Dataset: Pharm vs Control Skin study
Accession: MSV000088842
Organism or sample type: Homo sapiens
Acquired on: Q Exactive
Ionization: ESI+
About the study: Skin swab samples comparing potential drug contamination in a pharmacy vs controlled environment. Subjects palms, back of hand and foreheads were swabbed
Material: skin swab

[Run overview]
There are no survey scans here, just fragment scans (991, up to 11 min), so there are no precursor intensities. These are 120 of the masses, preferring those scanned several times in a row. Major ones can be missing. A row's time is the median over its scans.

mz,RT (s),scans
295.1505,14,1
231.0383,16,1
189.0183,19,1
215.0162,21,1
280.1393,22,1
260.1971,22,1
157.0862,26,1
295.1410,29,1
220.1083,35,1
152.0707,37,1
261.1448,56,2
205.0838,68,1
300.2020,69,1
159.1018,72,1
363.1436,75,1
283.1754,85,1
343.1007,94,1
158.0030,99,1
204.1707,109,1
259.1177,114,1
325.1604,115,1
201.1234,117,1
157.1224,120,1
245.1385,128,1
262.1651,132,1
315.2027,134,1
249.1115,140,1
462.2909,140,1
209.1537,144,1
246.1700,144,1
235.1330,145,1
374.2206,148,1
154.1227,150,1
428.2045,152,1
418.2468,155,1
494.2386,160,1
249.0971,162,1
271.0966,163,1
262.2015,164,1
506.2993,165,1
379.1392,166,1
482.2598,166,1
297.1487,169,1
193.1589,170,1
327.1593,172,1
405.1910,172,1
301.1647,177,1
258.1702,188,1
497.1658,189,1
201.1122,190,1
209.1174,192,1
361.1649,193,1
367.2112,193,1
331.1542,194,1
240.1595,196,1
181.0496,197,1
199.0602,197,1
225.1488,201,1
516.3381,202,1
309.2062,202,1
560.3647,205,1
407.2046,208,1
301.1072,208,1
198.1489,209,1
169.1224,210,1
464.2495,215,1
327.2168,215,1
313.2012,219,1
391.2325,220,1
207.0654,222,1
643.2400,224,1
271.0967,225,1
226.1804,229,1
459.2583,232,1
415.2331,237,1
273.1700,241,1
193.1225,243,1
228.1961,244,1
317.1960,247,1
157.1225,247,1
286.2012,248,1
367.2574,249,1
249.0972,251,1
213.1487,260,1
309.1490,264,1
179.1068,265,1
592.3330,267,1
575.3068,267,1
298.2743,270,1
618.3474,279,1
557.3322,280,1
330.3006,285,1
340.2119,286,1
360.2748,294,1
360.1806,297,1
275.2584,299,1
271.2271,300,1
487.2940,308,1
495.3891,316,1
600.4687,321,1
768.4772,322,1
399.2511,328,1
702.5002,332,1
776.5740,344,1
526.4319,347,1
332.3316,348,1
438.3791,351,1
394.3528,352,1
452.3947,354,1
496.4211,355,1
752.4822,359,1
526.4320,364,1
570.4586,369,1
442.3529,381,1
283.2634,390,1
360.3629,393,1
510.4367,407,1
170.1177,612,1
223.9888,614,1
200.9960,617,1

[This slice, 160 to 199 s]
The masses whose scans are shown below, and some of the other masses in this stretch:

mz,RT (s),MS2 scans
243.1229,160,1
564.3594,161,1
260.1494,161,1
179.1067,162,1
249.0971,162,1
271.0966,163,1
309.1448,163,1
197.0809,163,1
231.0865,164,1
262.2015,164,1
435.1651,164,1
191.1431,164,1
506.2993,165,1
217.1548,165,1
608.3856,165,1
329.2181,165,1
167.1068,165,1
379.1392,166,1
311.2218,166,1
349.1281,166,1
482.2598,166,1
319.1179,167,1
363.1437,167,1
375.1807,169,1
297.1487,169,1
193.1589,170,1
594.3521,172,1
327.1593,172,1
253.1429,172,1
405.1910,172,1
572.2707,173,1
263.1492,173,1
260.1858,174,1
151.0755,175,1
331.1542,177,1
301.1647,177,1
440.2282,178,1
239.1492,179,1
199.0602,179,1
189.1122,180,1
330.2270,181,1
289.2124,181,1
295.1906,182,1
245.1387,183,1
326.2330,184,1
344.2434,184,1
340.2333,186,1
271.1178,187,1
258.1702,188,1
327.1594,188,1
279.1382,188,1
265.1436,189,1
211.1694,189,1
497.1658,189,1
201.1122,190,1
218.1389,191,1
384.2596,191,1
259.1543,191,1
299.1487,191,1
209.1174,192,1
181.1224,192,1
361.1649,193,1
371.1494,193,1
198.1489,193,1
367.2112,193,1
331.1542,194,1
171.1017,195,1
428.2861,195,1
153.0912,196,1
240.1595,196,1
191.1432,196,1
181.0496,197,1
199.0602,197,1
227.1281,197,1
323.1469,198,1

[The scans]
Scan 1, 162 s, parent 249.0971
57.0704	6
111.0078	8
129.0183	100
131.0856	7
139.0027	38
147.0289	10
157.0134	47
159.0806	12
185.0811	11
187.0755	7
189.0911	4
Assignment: Losses from the precursor: CH2O2 + H2O to 185.0811. Fragment formulas: 185.0811 C9H13O4+, 129.0183 C5H5O4+. Tentatively 2-(2-butoxy-2-oxoethyl)-2-hydroxybutanedioic acid, CCCCOC(=O)CC(O)(CC(=O)O)C(=O)O or a related isomer (C10H16O7, [M+H]+). Class: Carboxylic acids and derivatives.
Possible structures for C10H16O7 [M+H]+ (probability): 0.28 2-(2-butoxy-2-oxoethyl)-2-hydroxybutanedioic acid, CCCCOC(=O)CC(O)(CC(=O)O)C(=O)O; 0.72 not listed

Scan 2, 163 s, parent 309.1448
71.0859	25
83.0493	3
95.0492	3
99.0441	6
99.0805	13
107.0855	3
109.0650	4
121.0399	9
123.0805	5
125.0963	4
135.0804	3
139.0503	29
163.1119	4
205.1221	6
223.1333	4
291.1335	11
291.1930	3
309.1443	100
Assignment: Assigned ions: 291.1335 C15H19N2O4+, 139.0503 C6H7N2O2+, 121.0399 C6H5N2O+, 99.0805 C6H11O+, 99.0441 C5H7O2+, 71.0859 C5H11+. Ion C15H21N2O5+, likely [M+H]+ of C15H20N2O5; structure open.

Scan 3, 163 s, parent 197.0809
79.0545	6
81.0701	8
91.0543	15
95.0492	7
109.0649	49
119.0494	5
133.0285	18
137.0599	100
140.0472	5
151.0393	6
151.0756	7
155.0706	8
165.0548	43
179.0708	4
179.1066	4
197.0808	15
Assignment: Fragment formulas: 165.0548 C9H9O3+, 137.0599 C8H9O2+, 133.0285 C8H5O2+, 109.0649 C7H9O+, 91.0543 C7H7+, 81.0701 C6H9+. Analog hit: 1-(2-hydroxy-4,6-dimethoxyphenyl)-2-methoxyethan-1-one | COCC(=O)c1c(O)cc(OC)cc1OC | [M+H]+ | delta -30.0106 | -CH2O. Formula C10H12O4, [M+H]+. The scaffold is a hypothesis.

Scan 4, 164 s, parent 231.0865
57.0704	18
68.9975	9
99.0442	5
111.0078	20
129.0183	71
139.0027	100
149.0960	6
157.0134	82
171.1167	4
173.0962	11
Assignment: Appears at about the same time as scan 1, and together they fit one molecule, C10H16O7, as [M+H]+ there and [M+H-H2O]+ here. So this ion is probably C10H15O6+.

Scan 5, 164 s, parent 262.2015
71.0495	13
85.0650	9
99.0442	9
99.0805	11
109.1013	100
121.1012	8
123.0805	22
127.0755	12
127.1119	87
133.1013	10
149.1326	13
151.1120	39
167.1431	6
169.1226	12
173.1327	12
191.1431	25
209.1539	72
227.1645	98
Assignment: Assigned product ions: 227.1645 C13H23O3+, 209.1539 C13H21O2+, 191.1431 C13H19O+, 151.1120 C10H15O+, 127.1119 C8H15O+, 109.1013 C8H13+. Ion C13H28NO4+, likely [M+NH4]+ of C13H24O4; structure open.
Possible structures for C13H24O4 [M+NH4]+ (probability): 0.11 CC(=O)CCC(O)C1(C)CCC(C(C)(C)O)O1; 0.89 not listed

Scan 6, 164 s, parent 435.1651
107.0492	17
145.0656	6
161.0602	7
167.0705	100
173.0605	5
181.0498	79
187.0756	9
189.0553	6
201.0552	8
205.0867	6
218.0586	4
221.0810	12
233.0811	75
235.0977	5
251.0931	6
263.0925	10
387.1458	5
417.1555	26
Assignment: Assigned product ions: 417.1555 C22H25O8+, 233.0811 C13H13O4+, 181.0498 C9H9O4+, 167.0705 C9H11O3+. Ion C22H27O9+, likely [M+H]+ of C22H26O9; structure open. Class: Furanoid lignans.
Possible structures for C22H26O9 [M+H]+ (probability): 0.45 Ciwujiatone, COc1cc(C(=O)C2COC(c3cc(OC)c(O)c(OC)c3)C2CO)cc(OC)c1O; 0.03 COc1cc(C2OCC3C2COC3(O)c2cc(OC)c(O)c(OC)c2)cc(OC)c1O (in silico); 0.52 not listed

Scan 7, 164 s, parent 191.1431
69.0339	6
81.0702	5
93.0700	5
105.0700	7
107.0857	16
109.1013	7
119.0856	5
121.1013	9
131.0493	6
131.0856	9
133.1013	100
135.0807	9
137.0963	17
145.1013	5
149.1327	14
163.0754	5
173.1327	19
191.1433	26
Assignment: Fragments: 173.1327 C13H17+, 137.0963 C9H13O+, 133.1013 C10H13+, 107.0857 C8H11+. Composition C13H19O+; not identified further.

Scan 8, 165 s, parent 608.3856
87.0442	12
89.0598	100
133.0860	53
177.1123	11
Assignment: [M+NH4]+ of C26H54O14. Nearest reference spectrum HO-PEG13-OH, OCCOCCOCCOCCOCCOCCOCCOCCOCCOCCOCCOCCOCCO; the fit is partial, so an isomer is as likely.

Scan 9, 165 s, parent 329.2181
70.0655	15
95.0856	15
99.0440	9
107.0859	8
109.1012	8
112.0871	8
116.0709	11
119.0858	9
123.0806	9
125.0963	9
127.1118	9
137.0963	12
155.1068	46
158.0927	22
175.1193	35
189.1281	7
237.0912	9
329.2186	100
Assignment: Fragment formulas: 175.1193 C6H15N4O2+, 155.1068 C9H15O2+. Ion C15H29N4O4+, likely [M+H]+ of C15H28N4O4; structure open. Class: Carboxylic acids and derivatives.

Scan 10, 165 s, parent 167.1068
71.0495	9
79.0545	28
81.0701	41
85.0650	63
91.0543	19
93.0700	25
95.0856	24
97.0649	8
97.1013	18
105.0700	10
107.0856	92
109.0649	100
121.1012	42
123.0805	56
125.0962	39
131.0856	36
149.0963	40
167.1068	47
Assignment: Fragment formulas: 123.0805 C8H11O+, 109.0649 C7H9O+, 107.0856 C8H11+, 85.0650 C5H9O+. Ion C10H15O2+, likely [M+H]+ of C10H14O2; structure open.

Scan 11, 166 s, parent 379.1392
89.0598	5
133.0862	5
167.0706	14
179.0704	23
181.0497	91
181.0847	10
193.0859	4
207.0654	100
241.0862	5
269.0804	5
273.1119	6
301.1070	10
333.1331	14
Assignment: Fragments: 207.0654 C11H11O4+, 181.0497 C9H9O4+. Composition C19H23O8+; not identified further.

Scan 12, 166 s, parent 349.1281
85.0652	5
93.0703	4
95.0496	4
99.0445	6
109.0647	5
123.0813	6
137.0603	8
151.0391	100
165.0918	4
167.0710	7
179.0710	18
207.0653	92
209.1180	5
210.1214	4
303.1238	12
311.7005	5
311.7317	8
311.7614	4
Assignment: Ion C18H21O7+, likely [M+H]+ of C18H20O7; structure open.
Possible structures for C18H20O7 [M+H]+ (probability): 0.12 COc1cc(C(=O)C(CO)c2cc(OC)c(O)c(OC)c2)ccc1O; 0.88 not listed

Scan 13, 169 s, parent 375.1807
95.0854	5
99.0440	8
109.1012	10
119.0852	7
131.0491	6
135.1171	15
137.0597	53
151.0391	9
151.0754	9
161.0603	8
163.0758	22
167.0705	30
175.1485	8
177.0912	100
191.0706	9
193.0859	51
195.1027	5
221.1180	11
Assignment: Assigned ions: 177.0912 C11H13O2+, 137.0597 C8H9O2+. Composition C21H27O6+; not identified further.

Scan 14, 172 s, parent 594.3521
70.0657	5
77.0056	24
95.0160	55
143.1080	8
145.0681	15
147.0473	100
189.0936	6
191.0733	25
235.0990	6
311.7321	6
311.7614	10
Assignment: Tentative composition C25H54NO14+. What was isolated is the M+2 isotope of that ion.

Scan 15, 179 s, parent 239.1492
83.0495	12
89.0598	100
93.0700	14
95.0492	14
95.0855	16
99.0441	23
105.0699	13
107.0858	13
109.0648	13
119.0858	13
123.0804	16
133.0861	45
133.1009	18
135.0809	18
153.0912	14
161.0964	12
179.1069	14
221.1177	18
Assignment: Peaks explained: 133.0861 C6H13O3+, 99.0441 C5H7O2+, 89.0598 C4H9O2+. Tentative composition C10H23O6+.
Possible structures for C10H22O6 [M+H]+ (probability): 0.32 pentaethylene glycol, OCCOCCOCCOCCOCCO; 0.68 not listed

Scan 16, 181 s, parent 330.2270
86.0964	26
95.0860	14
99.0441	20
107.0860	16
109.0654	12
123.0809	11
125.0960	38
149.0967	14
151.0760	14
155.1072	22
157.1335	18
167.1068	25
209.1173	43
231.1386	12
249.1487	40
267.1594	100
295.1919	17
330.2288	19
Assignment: Fragments: 267.1594 C15H23O4+, 249.1487 C15H21O3+, 167.1068 C10H15O2+, 125.0960 C8H13O+. Composition C17H32NO5+; not identified further.

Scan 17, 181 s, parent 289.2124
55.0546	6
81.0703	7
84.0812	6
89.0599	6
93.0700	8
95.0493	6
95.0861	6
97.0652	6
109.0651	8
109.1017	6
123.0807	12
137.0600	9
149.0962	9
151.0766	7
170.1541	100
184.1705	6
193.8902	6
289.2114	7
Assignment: Tentative composition C14H29N2O4+. The call may need more than this one scan.

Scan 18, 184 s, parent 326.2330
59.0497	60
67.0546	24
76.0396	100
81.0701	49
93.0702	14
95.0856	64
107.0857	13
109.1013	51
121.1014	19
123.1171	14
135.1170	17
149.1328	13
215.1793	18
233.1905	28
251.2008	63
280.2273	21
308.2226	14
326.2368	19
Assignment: Composition C18H32NO4+; not identified further. Class: Carboxylic acids and derivatives.

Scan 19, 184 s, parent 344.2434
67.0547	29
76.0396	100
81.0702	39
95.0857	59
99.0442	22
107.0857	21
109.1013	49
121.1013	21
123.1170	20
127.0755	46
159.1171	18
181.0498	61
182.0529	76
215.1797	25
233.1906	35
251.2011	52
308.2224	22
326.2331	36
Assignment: Assigned ions: 251.2011 C16H27O2+, 181.0498 C9H9O4+, 127.0755 C7H11O2+, 109.1013 C8H13+, 95.0857 C7H11+, 76.0396 C2H6NO2+. Ion C18H34NO5+, likely [M+H]+ of C18H33NO5; structure open. Class: Carboxylic acids and derivatives.
Possible structures for C18H33NO5 [M+H]+ (probability): 0.09 O=C(O)CNC(=O)CCCCCCCCC(=O)CCCCCCO (in silico); 0.03 16-(carboxymethylamino)-16-oxohexadecanoic acid, O=C(O)CCCCCCCCCCCCCCC(=O)NCC(=O)O (in silico); 0.88 not listed

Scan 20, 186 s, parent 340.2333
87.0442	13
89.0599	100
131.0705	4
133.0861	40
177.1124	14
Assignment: Fragments: 133.0861 C6H13O3+, 89.0599 C4H9O2+. Ion C15H34NO7+, likely [M+NH4]+ of C15H30O7; structure open.
Possible structures for C15H30O7 [M+NH4]+ (probability): 0.17 C=C(C)OCCOCCOCCOCCOCCOCCO; 0.09 CC=COCCOCCOCCOCCOCCOCCO; 0.05 CC1(C)OCCOCCOCCOCCOCCOCCO1 (in silico); 0.69 not listed

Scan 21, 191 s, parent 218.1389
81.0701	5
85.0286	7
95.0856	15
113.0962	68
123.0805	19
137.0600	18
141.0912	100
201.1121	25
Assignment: Assigned product ions: 201.1121 C10H17O4+, 141.0912 C8H13O2+, 137.0600 C8H9O2+, 123.0805 C8H11O+, 113.0962 C7H13O+, 95.0856 C7H11+. Composition C10H20NO4+; not identified further.

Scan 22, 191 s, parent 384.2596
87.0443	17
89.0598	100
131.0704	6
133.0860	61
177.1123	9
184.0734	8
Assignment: Peaks explained: 133.0860 C6H13O3+, 89.0598 C4H9O2+. Ion C17H38NO8+, likely [M+NH4]+ of C17H34O8; structure open. Class: Organooxygen compounds.
Possible structures for C17H34O8 [M+NH4]+ (probability): 0.20 C=C(C)OCCOCCOCCOCCOCCOCCOCCO; 0.15 CC1(C)OCCOCCOCCOCCOCCOCCOCCO1 (in silico); 0.65 not listed

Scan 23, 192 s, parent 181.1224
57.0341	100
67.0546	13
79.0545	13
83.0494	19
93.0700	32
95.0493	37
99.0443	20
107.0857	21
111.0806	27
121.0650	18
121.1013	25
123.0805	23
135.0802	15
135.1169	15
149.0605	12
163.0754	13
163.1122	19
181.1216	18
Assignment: Peaks explained: 123.0805 C8H11O+, 121.1013 C9H13+, 111.0806 C7H11O+, 95.0493 C6H7O+, 93.0700 C7H9+, 57.0341 C3H5O+. Composition C11H17O2+; not identified further. Possibly formed in the source.

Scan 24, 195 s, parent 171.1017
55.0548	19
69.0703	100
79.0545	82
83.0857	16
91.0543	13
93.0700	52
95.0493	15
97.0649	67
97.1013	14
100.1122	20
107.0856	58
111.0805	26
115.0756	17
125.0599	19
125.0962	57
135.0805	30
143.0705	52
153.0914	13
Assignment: Fragments: 143.0705 C7H11O3+, 125.0962 C8H13O+, 107.0856 C8H11+, 97.0649 C6H9O+, 79.0545 C6H7+, 69.0703 C5H9+. Composition C9H15O3+; not identified further.

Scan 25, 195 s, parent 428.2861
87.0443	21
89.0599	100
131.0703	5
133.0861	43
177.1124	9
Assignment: Assigned product ions: 133.0861 C6H13O3+, 89.0599 C4H9O2+, 87.0443 C4H7O2+. Ion C19H42NO9+, likely [M+NH4]+ of C19H38O9; structure open.
Possible structures for C19H38O9 [M+NH4]+ (probability): 0.33 C=CCOCCOCCOCCOCCOCCOCCOCCOCCO; 0.14 CC(C)(C)OC(=O)CCOCCOCCOCCOCCOCCOCCO; 0.08 C=C(C)OCCOCCOCCOCCOCCOCCOCCOCCO; 0.04 OCCOCCOCCOCCOCCOCCOCCOC1CCCCO1; 0.03 COC(=O)CCOCCOCCOCCOCCOCCOCCOC(C)C; 0.38 not listed

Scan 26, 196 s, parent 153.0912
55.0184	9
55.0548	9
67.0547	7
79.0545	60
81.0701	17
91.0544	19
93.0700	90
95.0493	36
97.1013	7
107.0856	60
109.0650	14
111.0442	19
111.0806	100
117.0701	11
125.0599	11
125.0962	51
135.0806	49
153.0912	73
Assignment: Peaks explained: 111.0806 C7H11O+, 93.0700 C7H9+. Composition C9H13O2+; not identified further.

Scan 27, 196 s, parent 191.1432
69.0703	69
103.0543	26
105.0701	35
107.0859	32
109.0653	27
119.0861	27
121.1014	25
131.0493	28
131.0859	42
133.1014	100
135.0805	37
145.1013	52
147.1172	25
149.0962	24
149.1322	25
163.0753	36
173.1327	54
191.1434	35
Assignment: Assigned ions: 173.1327 C13H17+, 145.1013 C11H13+, 135.0805 C9H11O+, 133.1014 C10H13+, 131.0859 C10H11+, 69.0703 C5H9+. Composition C13H19O+; not identified further. Possibly formed in the source.

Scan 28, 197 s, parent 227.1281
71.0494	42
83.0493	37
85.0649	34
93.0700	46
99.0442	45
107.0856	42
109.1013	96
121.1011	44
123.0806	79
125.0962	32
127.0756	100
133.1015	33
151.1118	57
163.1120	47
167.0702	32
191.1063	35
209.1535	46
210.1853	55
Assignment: Assigned ions: 127.0756 C7H11O2+, 109.1013 C8H13+. Composition C12H19O4+; not identified further.

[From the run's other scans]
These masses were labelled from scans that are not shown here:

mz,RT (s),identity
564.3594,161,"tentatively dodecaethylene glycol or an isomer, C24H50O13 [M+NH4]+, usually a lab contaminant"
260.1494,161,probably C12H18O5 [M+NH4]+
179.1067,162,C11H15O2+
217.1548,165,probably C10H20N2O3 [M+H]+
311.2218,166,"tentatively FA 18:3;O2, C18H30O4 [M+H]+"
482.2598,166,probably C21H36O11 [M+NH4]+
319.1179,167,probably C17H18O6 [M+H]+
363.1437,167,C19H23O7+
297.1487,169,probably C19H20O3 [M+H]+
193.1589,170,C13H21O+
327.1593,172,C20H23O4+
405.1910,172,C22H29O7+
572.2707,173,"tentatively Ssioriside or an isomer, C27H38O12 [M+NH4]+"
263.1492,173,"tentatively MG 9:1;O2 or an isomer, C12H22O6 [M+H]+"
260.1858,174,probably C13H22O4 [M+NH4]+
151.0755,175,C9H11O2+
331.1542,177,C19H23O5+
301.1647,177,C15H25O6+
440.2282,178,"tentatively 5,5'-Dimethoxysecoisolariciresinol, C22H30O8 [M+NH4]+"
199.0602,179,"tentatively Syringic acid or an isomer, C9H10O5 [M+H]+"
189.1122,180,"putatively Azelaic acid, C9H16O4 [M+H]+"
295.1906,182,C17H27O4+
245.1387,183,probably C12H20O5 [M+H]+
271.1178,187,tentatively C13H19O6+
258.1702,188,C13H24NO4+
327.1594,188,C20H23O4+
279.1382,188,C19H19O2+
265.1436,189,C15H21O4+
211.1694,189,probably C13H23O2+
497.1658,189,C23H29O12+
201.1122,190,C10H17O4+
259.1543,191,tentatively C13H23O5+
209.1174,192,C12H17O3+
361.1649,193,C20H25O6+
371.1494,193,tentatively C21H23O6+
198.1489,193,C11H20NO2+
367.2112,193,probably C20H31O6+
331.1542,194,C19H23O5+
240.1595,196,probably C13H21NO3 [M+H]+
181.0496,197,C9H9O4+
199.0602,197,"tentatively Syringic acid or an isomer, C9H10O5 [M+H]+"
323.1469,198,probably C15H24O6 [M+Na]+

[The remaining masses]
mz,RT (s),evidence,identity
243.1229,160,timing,probably [M+H]+ of the molecule that gives 260.1494 (C12H18O5)
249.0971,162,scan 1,"tentatively 2-(2-butoxy-2-oxoethyl)-2-hydroxybutanedioic acid or an isomer, C10H16O7 [M+H]+"
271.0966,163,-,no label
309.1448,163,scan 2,probably C15H20N2O5 [M+H]+
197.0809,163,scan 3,probably C10H12O4 [M+H]+
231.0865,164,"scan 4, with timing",probably [M+H-H2O]+ of the molecule that gives 249.0971 (C10H16O7)
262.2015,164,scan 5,probably C13H24O4 [M+NH4]+
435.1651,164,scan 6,probably C22H26O9 [M+H]+
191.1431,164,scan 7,C13H19O+
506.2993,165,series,"probably a PEG-type polymer or detergent, one of a series with steps of C2H4O"
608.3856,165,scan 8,"tentatively HO-PEG13-OH or an isomer, C26H54O14 [M+NH4]+, usually a lab contaminant"
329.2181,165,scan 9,probably C15H28N4O4 [M+H]+
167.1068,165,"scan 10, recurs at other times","probably C10H14O2 [M+H]+ (perhaps background, or a peak's tail)"
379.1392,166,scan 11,C19H23O8+
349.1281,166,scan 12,probably C18H20O7 [M+H]+
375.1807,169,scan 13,C21H27O6+
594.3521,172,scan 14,"perhaps an isotope peak of C25H54NO14+, in a PEG-type series, so probably a contaminant"
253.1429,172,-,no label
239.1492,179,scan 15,tentatively C10H23O6+
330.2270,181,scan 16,C17H32NO5+
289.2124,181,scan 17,tentatively C14H29N2O4+
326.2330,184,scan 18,C18H32NO4+
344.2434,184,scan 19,probably C18H33NO5 [M+H]+
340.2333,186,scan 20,"probably C15H30O7 [M+NH4]+, in a PEG-type series, so probably a contaminant"
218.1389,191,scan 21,C10H20NO4+
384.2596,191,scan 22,"probably C17H34O8 [M+NH4]+, in a PEG-type series, so probably a contaminant"
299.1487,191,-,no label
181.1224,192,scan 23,C11H17O2+
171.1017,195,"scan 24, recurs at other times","C9H15O3+ (perhaps background, or a peak's tail)"
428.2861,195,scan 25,"probably C19H38O9 [M+NH4]+, in a PEG-type series, so probably a contaminant"
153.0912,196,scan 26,C9H13O2+
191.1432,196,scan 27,C13H19O+
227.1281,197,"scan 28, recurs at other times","C12H19O4+ (perhaps background, or a peak's tail)"

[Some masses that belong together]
- At 161 s, 2 masses probably come from one molecule, C12H18O5: 260.1494 [M+NH4]+ and 243.1229 [M+H]+.
- At 162 s, 2 masses probably come from one molecule, tentatively 2-(2-butoxy-2-oxoethyl)-2-hydroxybutanedioic acid or an isomer (C10H16O7): 249.0971 [M+H]+ and 231.0865 [M+H-H2O]+.